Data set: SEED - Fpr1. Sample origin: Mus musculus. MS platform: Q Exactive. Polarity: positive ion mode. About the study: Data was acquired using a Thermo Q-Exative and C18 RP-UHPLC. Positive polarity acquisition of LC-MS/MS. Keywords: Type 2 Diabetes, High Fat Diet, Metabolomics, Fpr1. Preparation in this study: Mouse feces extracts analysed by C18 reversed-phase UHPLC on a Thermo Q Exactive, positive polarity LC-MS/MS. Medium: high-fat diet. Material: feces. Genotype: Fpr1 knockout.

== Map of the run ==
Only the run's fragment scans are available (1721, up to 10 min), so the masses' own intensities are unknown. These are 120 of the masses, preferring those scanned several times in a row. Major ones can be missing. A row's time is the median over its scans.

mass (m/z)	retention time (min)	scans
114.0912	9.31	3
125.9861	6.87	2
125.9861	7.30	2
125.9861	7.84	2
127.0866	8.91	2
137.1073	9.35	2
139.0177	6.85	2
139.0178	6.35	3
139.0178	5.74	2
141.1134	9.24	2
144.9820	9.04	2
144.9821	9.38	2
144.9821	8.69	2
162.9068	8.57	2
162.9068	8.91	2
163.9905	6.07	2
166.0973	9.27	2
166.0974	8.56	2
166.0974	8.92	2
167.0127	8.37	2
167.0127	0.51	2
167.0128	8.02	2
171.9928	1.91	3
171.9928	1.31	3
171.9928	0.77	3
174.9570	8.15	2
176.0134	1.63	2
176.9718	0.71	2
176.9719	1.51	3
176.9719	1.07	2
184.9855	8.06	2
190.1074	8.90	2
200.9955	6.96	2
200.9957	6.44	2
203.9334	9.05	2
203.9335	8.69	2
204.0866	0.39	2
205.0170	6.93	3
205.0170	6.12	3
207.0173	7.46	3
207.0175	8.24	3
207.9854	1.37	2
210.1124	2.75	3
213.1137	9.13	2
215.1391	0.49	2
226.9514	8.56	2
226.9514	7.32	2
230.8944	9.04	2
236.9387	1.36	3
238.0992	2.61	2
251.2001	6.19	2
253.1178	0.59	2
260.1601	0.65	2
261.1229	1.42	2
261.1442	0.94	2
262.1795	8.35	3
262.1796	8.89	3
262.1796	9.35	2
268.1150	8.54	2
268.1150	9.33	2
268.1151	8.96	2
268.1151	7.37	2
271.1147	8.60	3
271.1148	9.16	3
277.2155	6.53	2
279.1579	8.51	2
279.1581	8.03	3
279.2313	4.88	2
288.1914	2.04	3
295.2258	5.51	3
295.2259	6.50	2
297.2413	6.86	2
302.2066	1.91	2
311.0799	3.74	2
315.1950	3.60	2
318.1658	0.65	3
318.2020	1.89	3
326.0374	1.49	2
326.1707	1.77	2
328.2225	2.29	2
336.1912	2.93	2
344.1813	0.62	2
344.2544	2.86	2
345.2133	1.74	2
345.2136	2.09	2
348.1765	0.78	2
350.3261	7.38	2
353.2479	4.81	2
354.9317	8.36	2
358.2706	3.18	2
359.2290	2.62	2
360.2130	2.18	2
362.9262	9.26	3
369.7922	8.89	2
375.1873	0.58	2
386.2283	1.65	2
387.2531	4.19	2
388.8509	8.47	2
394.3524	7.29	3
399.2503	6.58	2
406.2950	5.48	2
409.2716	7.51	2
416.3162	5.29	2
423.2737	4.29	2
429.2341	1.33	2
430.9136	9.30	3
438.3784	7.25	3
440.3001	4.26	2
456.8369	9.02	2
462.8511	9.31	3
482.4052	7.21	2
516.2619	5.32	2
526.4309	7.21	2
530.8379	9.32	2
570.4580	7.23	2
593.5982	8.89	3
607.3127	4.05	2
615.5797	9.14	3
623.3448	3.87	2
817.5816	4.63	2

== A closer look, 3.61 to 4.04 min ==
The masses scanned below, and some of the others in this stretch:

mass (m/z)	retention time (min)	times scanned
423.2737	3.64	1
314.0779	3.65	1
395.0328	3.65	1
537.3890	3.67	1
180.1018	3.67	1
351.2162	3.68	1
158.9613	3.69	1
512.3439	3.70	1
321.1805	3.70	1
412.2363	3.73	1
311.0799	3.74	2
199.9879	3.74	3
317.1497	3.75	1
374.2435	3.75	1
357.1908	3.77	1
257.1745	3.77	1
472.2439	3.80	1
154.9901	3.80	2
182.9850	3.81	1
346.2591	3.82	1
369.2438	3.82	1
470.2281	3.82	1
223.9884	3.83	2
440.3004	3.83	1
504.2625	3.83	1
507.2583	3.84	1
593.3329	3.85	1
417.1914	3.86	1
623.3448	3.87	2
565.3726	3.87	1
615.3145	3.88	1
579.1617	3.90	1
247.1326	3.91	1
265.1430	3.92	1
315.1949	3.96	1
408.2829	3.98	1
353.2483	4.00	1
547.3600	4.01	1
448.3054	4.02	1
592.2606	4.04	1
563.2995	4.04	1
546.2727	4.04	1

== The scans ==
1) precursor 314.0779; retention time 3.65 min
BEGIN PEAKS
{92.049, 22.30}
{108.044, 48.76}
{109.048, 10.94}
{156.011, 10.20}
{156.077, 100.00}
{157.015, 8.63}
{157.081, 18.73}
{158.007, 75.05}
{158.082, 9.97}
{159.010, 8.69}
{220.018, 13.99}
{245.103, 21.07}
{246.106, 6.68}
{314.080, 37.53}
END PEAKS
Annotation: Small ions: 158.082 C7H12NO3+, 156.077 C6H10N3O2+, 108.044 C6H6NO+, 92.049 C6H6N+. No confident formula. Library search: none.

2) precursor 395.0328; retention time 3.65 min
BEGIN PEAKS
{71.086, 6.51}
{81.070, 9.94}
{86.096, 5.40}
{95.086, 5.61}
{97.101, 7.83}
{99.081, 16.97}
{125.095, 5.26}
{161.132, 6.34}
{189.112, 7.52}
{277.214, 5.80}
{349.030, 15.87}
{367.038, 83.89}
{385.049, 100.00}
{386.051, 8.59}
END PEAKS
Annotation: Precursor loses CO to 367.038. Small ions: 161.132 C12H17+, 99.081 C6H11O+, 97.101 C7H13+, 95.086 C7H11+, 86.096 C5H12N+, 81.070 C6H9+, 71.086 C5H11+. No confident formula. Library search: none.

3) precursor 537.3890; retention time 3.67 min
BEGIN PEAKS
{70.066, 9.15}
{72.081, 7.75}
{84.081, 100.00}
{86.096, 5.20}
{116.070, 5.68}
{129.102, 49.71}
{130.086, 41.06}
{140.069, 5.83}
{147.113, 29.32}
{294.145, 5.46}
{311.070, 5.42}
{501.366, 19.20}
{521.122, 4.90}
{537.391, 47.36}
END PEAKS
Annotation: Ion C30H53N2O6+, likely [M+H]+ of C30H52N2O6; structure open.
Ranked candidates for C30H52N2O6 [M+H]+: Lys-bMCA, CC(CCC(=O)NC(CCCCN)C(=O)O)C1CCC2C3C(O)C(O)C4CC(O)CCC4(C)C3CCC12C (in silico) 0.07 | Lys-CA, CC(CCC(=O)NC(CCCCN)C(=O)O)C1CCC2C3C(O)CC4CC(O)CCC4(C)C3CC(O)C12C 0.05 | not listed 0.88
Annotated peaks: m/z 70.066 C4H8N+ | m/z 72.081 C4H10N+ | m/z 84.081 C5H10N+ | m/z 86.096 C5H12N+ | m/z 116.070 C5H10NO2+ | m/z 129.102 C6H13N2O+ | m/z 130.086 C6H12NO2+ | m/z 147.113 C6H15N2O2+ | m/z 537.391 C30H53N2O6+ (precursor)

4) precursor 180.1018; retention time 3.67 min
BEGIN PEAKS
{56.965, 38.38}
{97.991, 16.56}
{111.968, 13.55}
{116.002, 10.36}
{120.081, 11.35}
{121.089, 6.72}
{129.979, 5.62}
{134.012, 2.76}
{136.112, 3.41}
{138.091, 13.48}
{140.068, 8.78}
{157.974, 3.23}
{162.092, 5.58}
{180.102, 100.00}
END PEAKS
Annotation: Ion formula C10H14NO2+; adduct and structure open.

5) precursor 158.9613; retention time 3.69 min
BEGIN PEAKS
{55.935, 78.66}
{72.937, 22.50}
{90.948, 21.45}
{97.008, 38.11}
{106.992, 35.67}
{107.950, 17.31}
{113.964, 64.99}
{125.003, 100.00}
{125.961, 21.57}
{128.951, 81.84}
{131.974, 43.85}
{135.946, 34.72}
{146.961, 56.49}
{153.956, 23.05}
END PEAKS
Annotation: Likely inorganic or metal-containing ion.

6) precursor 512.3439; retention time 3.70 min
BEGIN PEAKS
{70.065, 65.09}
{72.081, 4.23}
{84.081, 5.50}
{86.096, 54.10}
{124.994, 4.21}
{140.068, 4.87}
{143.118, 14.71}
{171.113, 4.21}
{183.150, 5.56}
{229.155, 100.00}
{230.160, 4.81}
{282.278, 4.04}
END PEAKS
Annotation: Ion C25H46N5O6+, likely [M+H]+ of C25H45N5O6; structure open.
Annotated peaks: m/z 70.065 C4H8N+ | m/z 72.081 C4H10N+ | m/z 84.081 C5H10N+ | m/z 86.096 C5H12N+ | m/z 143.118 C7H15N2O+ | m/z 171.113 C8H15N2O2+ | m/z 183.150 C10H19N2O+ | m/z 229.155 C11H21N2O3+

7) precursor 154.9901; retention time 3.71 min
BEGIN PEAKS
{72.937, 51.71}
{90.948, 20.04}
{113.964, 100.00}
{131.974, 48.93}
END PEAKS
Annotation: Likely inorganic or metal-containing ion.

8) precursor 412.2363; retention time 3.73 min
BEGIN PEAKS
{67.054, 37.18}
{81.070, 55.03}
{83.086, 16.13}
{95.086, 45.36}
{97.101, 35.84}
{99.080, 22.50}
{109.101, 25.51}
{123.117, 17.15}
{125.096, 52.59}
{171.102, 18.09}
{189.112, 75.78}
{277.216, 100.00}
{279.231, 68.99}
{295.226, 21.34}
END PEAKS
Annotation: Ion C18H38NO7S+, likely [M+NH4]+ of C18H34O7S; structure open.
Annotated peaks: m/z 67.054 C5H7+ | m/z 81.070 C6H9+ | m/z 83.086 C6H11+ | m/z 95.086 C7H11+ | m/z 97.101 C7H13+ | m/z 99.080 C6H11O+ | m/z 109.101 C8H13+ | m/z 123.117 C9H15+ | m/z 125.096 C8H13O+ | m/z 171.102 C9H15O3+ | m/z 189.112 C9H17O4+

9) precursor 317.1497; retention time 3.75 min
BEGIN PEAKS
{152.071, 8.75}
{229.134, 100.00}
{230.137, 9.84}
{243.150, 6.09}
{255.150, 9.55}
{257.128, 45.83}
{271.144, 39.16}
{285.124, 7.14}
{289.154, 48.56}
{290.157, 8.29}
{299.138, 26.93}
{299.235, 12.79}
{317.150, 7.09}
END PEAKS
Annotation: Ion C17H21N2O4+, likely [M+H]+ of C17H20N2O4; structure open.
Ranked candidates for C17H20N2O4 [M+H]+: CCC1=C(C)C(=O)NC1=Cc1[nH]c(C=O)c(CCC(=O)O)c1C (in silico) 0.11 | CCC1=C(C)C(=Cc2[nH]c(C=O)c(CCC(=O)O)c2C)NC1=O (in silico) 0.05 | not listed 0.84
Annotated peaks: m/z 152.071 C8H10NO2+ (loss of C9H11NO2) | m/z 229.134 C14H17N2O+ (loss of C3H4O3) | m/z 243.150 C15H19N2O+ (loss of C2H2O3) | m/z 255.150 C16H19N2O+ (loss of CH2O3) | m/z 257.128 C15H17N2O2+ (loss of C2H4O2) | m/z 271.144 C16H19N2O2+ (loss of CH2O2) | m/z 285.124 C16H17N2O3+ (loss of CH4O) | m/z 289.154 C16H21N2O3+ (loss of CO) | m/z 299.138 C17H19N2O3+ (loss of H2O) | m/z 317.150 C17H21N2O4+ (precursor)

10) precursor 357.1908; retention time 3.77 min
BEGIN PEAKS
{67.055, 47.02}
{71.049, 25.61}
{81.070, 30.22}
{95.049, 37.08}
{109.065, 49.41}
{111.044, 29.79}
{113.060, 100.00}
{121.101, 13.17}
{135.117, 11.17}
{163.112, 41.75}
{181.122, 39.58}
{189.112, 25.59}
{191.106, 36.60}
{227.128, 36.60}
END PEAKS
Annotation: Ion C18H29O7+, likely [M+H]+ of C18H28O7; structure open.
Annotated peaks: m/z 67.055 C5H7+ | m/z 71.049 C4H7O+ | m/z 81.070 C6H9+ | m/z 95.049 C6H7O+ | m/z 109.065 C7H9O+ | m/z 111.044 C6H7O2+ | m/z 113.060 C6H9O2+ | m/z 121.101 C9H13+ | m/z 135.117 C10H15+ | m/z 163.112 C11H15O+ (loss of C7H14O6) | m/z 181.122 C11H17O2+ (loss of C7H12O5) | m/z 189.112 C9H17O4+ (loss of C9H12O3) | m/z 191.106 C12H15O2+ (loss of C6H14O5) | m/z 227.128 C12H19O4+ (loss of C6H10O3)

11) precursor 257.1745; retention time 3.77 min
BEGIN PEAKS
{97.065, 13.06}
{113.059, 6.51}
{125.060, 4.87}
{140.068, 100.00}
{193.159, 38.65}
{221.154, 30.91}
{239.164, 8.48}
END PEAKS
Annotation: Ion C14H25O4+, likely [M+H]+ of C14H24O4; structure open. Some main peaks are unassigned, so the spectrum may be mixed.

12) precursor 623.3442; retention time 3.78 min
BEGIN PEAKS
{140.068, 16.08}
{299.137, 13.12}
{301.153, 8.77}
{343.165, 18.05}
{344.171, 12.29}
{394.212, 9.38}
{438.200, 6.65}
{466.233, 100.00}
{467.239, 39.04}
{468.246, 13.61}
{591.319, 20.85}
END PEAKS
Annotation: Best ion formula, uncertain: C34H47N4O7+.
Annotated peaks: m/z 140.068 C5H8N4O+• | m/z 299.137 C14H21NO6+• | m/z 343.165 C19H23N2O4+ | m/z 344.171 C16H26NO7+ | m/z 394.212 C23H28N3O3+ | m/z 466.233 C26H32N3O5+ (loss of C8H15NO2) | m/z 591.319 C33H43N4O6+ (loss of CH4O)

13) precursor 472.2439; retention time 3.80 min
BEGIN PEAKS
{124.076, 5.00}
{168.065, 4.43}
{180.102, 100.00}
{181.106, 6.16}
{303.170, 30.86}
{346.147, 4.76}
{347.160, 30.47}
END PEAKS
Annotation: Formula candidates: C25H34N3O6+, score 0.46. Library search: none.

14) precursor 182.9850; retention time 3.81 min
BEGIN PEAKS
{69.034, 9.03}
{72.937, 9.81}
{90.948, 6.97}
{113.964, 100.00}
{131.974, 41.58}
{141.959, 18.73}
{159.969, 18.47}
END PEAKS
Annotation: Likely inorganic or metal-containing ion.

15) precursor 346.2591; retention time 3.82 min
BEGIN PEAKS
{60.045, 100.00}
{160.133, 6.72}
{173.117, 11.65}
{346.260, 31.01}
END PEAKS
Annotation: Ion formula C18H36NO5+; adduct and structure open. A better scan would help confirm this.
Annotated peaks: m/z 160.133 C8H18NO2+ (loss of C10H18O3) | m/z 173.117 C9H17O3+ (loss of C9H19NO2) | m/z 346.260 C18H36NO5+ (precursor)

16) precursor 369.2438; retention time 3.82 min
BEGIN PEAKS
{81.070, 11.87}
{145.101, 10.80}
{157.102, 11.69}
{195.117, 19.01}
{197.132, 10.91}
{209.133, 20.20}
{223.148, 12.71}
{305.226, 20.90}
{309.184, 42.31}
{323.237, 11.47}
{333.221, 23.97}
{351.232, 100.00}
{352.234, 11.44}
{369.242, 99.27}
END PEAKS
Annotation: Best ion formula, uncertain: C24H33O3+. Possibly formed in the source.
Annotated peaks: m/z 81.070 C6H9+ | m/z 145.101 C11H13+ | m/z 157.102 C12H13+ | m/z 195.117 C15H15+ (loss of C9H18O3) | m/z 197.132 C15H17+ (loss of C9H16O3) | m/z 209.133 C16H17+ (loss of C8H16O3) | m/z 223.148 C17H19+ (loss of C7H14O3) | m/z 305.226 C23H29+ (loss of CH2O2 + H2O) | m/z 309.184 C21H25O2+ (loss of C3H8O) | m/z 323.237 C23H31O+ (loss of CH2O2) | m/z 333.221 C24H29O+ (loss of 2 H2O) | m/z 351.232 C24H31O2+ (loss of H2O) | m/z 369.242 C24H33O3+ (precursor)

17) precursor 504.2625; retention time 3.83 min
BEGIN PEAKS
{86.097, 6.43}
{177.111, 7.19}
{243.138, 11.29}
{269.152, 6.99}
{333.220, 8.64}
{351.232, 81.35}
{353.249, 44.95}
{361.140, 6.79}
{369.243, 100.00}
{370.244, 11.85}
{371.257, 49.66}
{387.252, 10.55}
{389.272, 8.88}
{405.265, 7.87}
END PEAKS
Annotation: Best ion formula, uncertain: C24H42NO8S+. A better scan would help confirm this.

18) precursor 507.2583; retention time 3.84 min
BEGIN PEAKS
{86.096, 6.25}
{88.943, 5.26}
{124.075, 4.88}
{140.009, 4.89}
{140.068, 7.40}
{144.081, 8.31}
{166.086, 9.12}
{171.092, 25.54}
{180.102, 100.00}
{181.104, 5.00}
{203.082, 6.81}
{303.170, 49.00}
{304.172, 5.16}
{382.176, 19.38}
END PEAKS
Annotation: Small ions: 171.092 C11H11N2+, 144.081 C10H10N+, 86.096 C5H12N+. No confident formula. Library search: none.

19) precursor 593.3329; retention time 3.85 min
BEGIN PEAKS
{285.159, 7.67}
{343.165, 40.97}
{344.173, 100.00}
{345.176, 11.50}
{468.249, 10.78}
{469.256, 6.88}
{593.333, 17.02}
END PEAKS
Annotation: Ion C33H45N4O6+, likely [M+H]+ of C33H44N4O6; structure open.
Ranked candidates for C33H44N4O6 [M+H]+: CCC1=C(C)C(Cc2[nH]c(C=C3N=C(CC4NC(=O)C(C)C4CC)C(C)=C3CCC(=O)O)c(CCC(=O)O)c2C)NC1=O (in silico) 0.16 | not listed 0.84
Annotated peaks: m/z 285.159 C17H21N2O2+ | m/z 343.165 C19H23N2O4+ | m/z 344.173 C19H24N2O4+• | m/z 468.249 C26H34N3O5+ (loss of C7H11NO) | m/z 593.333 C33H45N4O6+ (precursor)

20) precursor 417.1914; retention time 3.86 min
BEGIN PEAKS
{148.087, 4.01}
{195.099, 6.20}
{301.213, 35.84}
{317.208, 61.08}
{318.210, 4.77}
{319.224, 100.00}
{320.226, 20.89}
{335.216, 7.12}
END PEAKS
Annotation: Ion C18H34NaO7S+, likely [M+Na]+ of C18H34O7S; structure open. Another ion of the same compound would help confirm this.
Annotated peaks: m/z 195.099 C9H16NaO3+ | m/z 319.224 C18H32NaO3+ (loss of H2O4S)

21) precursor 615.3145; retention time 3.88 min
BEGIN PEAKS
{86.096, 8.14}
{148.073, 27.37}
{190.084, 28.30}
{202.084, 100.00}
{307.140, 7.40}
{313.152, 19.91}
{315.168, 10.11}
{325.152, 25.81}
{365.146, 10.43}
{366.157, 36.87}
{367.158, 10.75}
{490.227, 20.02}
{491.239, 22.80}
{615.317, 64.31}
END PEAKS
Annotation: Elutes with scan 19, and together they fit one molecule, C33H44N4O6, as [M+H]+ there and [M+Na]+ here. The ion is then C33H44N4NaO6+.
Ranked candidates for C33H44N4O6 [M+Na]+: Urobilinogen, CCC1=C(C)C(Cc2[nH]c(Cc3[nH]c(CC4NC(=O)C(C)=C4CC)c(C)c3CCC(=O)O)c(CCC(=O)O)c2C)NC1=O 0.60 | CCC1=C(C)C(Cc2[nH]c(Cc3[nH]c(CC4NC(=O)C(CC)=C4C)c(C)c3CCC(=O)O)c(CCC(=O)O)c2C)NC1=O 0.08 | not listed 0.32
Annotated peaks: m/z 86.096 C5H12N+ | m/z 148.073 C7H11NNaO+ | m/z 190.084 C9H13NNaO2+ | m/z 202.084 C10H13NNaO2+ | m/z 307.140 C14H19N4O4+ | m/z 315.168 C16H24N2NaO3+ | m/z 366.157 C22H21N3NaO+ | m/z 615.317 C33H44N4NaO6+ (precursor)

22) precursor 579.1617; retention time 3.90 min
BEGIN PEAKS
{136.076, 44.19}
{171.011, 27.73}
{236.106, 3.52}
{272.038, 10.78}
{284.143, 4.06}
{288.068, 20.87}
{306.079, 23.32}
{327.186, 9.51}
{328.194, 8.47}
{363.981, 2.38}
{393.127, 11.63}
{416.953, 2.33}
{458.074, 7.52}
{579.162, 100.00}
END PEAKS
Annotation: Ion formula C30H31N2O6S2+; adduct and structure open. Class: Benzene and substituted derivatives.
Annotated peaks: m/z 136.076 C8H10NO+ | m/z 171.011 C7H7O3S+ | m/z 236.106 C16H14NO+ | m/z 272.038 C14H10NO3S+ | m/z 284.143 C21H18N+ | m/z 306.079 C15H16NO4S+ | m/z 327.186 C23H23N2+ | m/z 328.194 C23H24N2+• | m/z 393.127 C22H21N2O3S+ (loss of C8H10O3S) | m/z 458.074 C22H20NO6S2+ (loss of C8H11N) | m/z 579.162 C30H31N2O6S2+ (precursor)

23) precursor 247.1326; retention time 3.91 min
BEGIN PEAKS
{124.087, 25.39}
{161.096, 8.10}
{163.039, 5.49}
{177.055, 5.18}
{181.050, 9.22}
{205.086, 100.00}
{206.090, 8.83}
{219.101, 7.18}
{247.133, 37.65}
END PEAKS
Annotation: Ion formula C15H19O3+; adduct and structure open.
Annotated peaks: m/z 161.096 C11H13O+ (loss of C4H6O2) | m/z 163.039 C9H7O3+ (loss of C6H12) | m/z 177.055 C10H9O3+ (loss of C5H10) | m/z 205.086 C12H13O3+ (loss of C3H6) | m/z 219.101 C13H15O3+ (loss of C2H4) | m/z 247.133 C15H19O3+ (precursor)

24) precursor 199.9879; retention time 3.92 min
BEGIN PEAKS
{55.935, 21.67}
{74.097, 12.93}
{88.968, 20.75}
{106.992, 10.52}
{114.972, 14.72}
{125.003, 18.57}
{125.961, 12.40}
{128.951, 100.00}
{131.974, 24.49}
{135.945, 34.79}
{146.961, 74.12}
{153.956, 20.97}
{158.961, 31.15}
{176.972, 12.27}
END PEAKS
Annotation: Likely inorganic or metal-containing ion.

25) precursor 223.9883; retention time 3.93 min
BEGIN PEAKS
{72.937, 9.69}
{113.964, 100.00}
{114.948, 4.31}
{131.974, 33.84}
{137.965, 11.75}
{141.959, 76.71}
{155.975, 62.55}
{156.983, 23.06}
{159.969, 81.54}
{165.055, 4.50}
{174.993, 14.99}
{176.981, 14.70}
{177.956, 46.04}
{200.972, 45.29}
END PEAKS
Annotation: Likely inorganic or metal-containing ion.

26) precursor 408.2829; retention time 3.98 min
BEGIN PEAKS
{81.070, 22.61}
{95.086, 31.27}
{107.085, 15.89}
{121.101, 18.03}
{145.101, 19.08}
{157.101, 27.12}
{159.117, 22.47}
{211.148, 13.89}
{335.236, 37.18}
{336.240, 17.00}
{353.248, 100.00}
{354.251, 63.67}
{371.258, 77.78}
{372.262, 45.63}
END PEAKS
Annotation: Ion C24H39O5+, likely [M+H]+ of C24H38O5; structure open. What was isolated is the M+1 isotope of that ion.

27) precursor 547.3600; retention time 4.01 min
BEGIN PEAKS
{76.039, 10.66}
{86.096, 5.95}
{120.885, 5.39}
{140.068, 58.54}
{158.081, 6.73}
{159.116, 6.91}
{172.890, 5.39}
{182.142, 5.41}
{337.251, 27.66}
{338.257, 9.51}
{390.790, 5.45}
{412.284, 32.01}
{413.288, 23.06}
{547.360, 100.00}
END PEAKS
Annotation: Small ions: 158.081 C7H12NO3+, 86.096 C5H12N+, 76.039 C2H6NO2+. No confident formula. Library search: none.

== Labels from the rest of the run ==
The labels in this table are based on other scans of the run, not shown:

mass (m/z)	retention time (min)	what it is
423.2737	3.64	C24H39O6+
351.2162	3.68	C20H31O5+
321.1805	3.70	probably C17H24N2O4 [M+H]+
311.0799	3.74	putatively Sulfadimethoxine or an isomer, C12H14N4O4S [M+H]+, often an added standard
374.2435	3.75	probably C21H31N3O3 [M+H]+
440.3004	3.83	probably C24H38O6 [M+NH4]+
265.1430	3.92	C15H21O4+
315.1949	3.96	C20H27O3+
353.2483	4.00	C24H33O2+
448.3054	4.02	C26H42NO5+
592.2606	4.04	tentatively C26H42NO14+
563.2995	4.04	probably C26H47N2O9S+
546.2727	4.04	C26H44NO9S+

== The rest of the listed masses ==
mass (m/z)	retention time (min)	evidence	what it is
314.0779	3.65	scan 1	unknown
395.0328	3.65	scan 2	unknown
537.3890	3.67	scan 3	probably C30H52N2O6 [M+H]+
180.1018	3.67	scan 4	probably C10H14NO2+
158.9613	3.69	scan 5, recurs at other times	probably an inorganic or metal-containing ion (perhaps background, or a peak's tail)
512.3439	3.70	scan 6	probably C25H45N5O6 [M+H]+
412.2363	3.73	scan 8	probably C18H34O7S [M+NH4]+
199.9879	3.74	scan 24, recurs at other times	probably an inorganic or metal-containing ion (perhaps background, or a peak's tail)
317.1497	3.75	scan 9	probably C17H20N2O4 [M+H]+
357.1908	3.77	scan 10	probably C18H28O7 [M+H]+
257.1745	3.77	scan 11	probably C14H24O4 [M+H]+ (the spectrum may be mixed)
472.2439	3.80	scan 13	unknown
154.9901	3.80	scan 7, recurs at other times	probably an inorganic or metal-containing ion (perhaps background, or a peak's tail)
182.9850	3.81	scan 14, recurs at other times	probably an inorganic or metal-containing ion (perhaps background, or a peak's tail)
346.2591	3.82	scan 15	probably C18H36NO5+
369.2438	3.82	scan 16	tentatively C24H33O3+
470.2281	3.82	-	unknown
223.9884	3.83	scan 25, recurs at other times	probably an inorganic or metal-containing ion (perhaps background, or a peak's tail)
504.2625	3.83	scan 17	tentatively C24H42NO8S+
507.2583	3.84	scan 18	unknown
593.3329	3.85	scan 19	probably C33H44N4O6 [M+H]+
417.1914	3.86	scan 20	probably C18H34O7S [M+Na]+
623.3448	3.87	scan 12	tentatively C34H47N4O7+
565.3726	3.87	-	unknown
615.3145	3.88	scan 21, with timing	probably [M+Na]+ of the molecule that gives 593.3329 (C33H44N4O6)
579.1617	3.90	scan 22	C30H31N2O6S2+
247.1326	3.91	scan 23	C15H19O3+
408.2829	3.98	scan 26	perhaps an isotope peak of C24H39O5+
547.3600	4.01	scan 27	unknown

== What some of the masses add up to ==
- At 3.85 min, 2 masses probably come from one molecule, C33H44N4O6: 593.3329 [M+H]+ and 615.3145 [M+Na]+.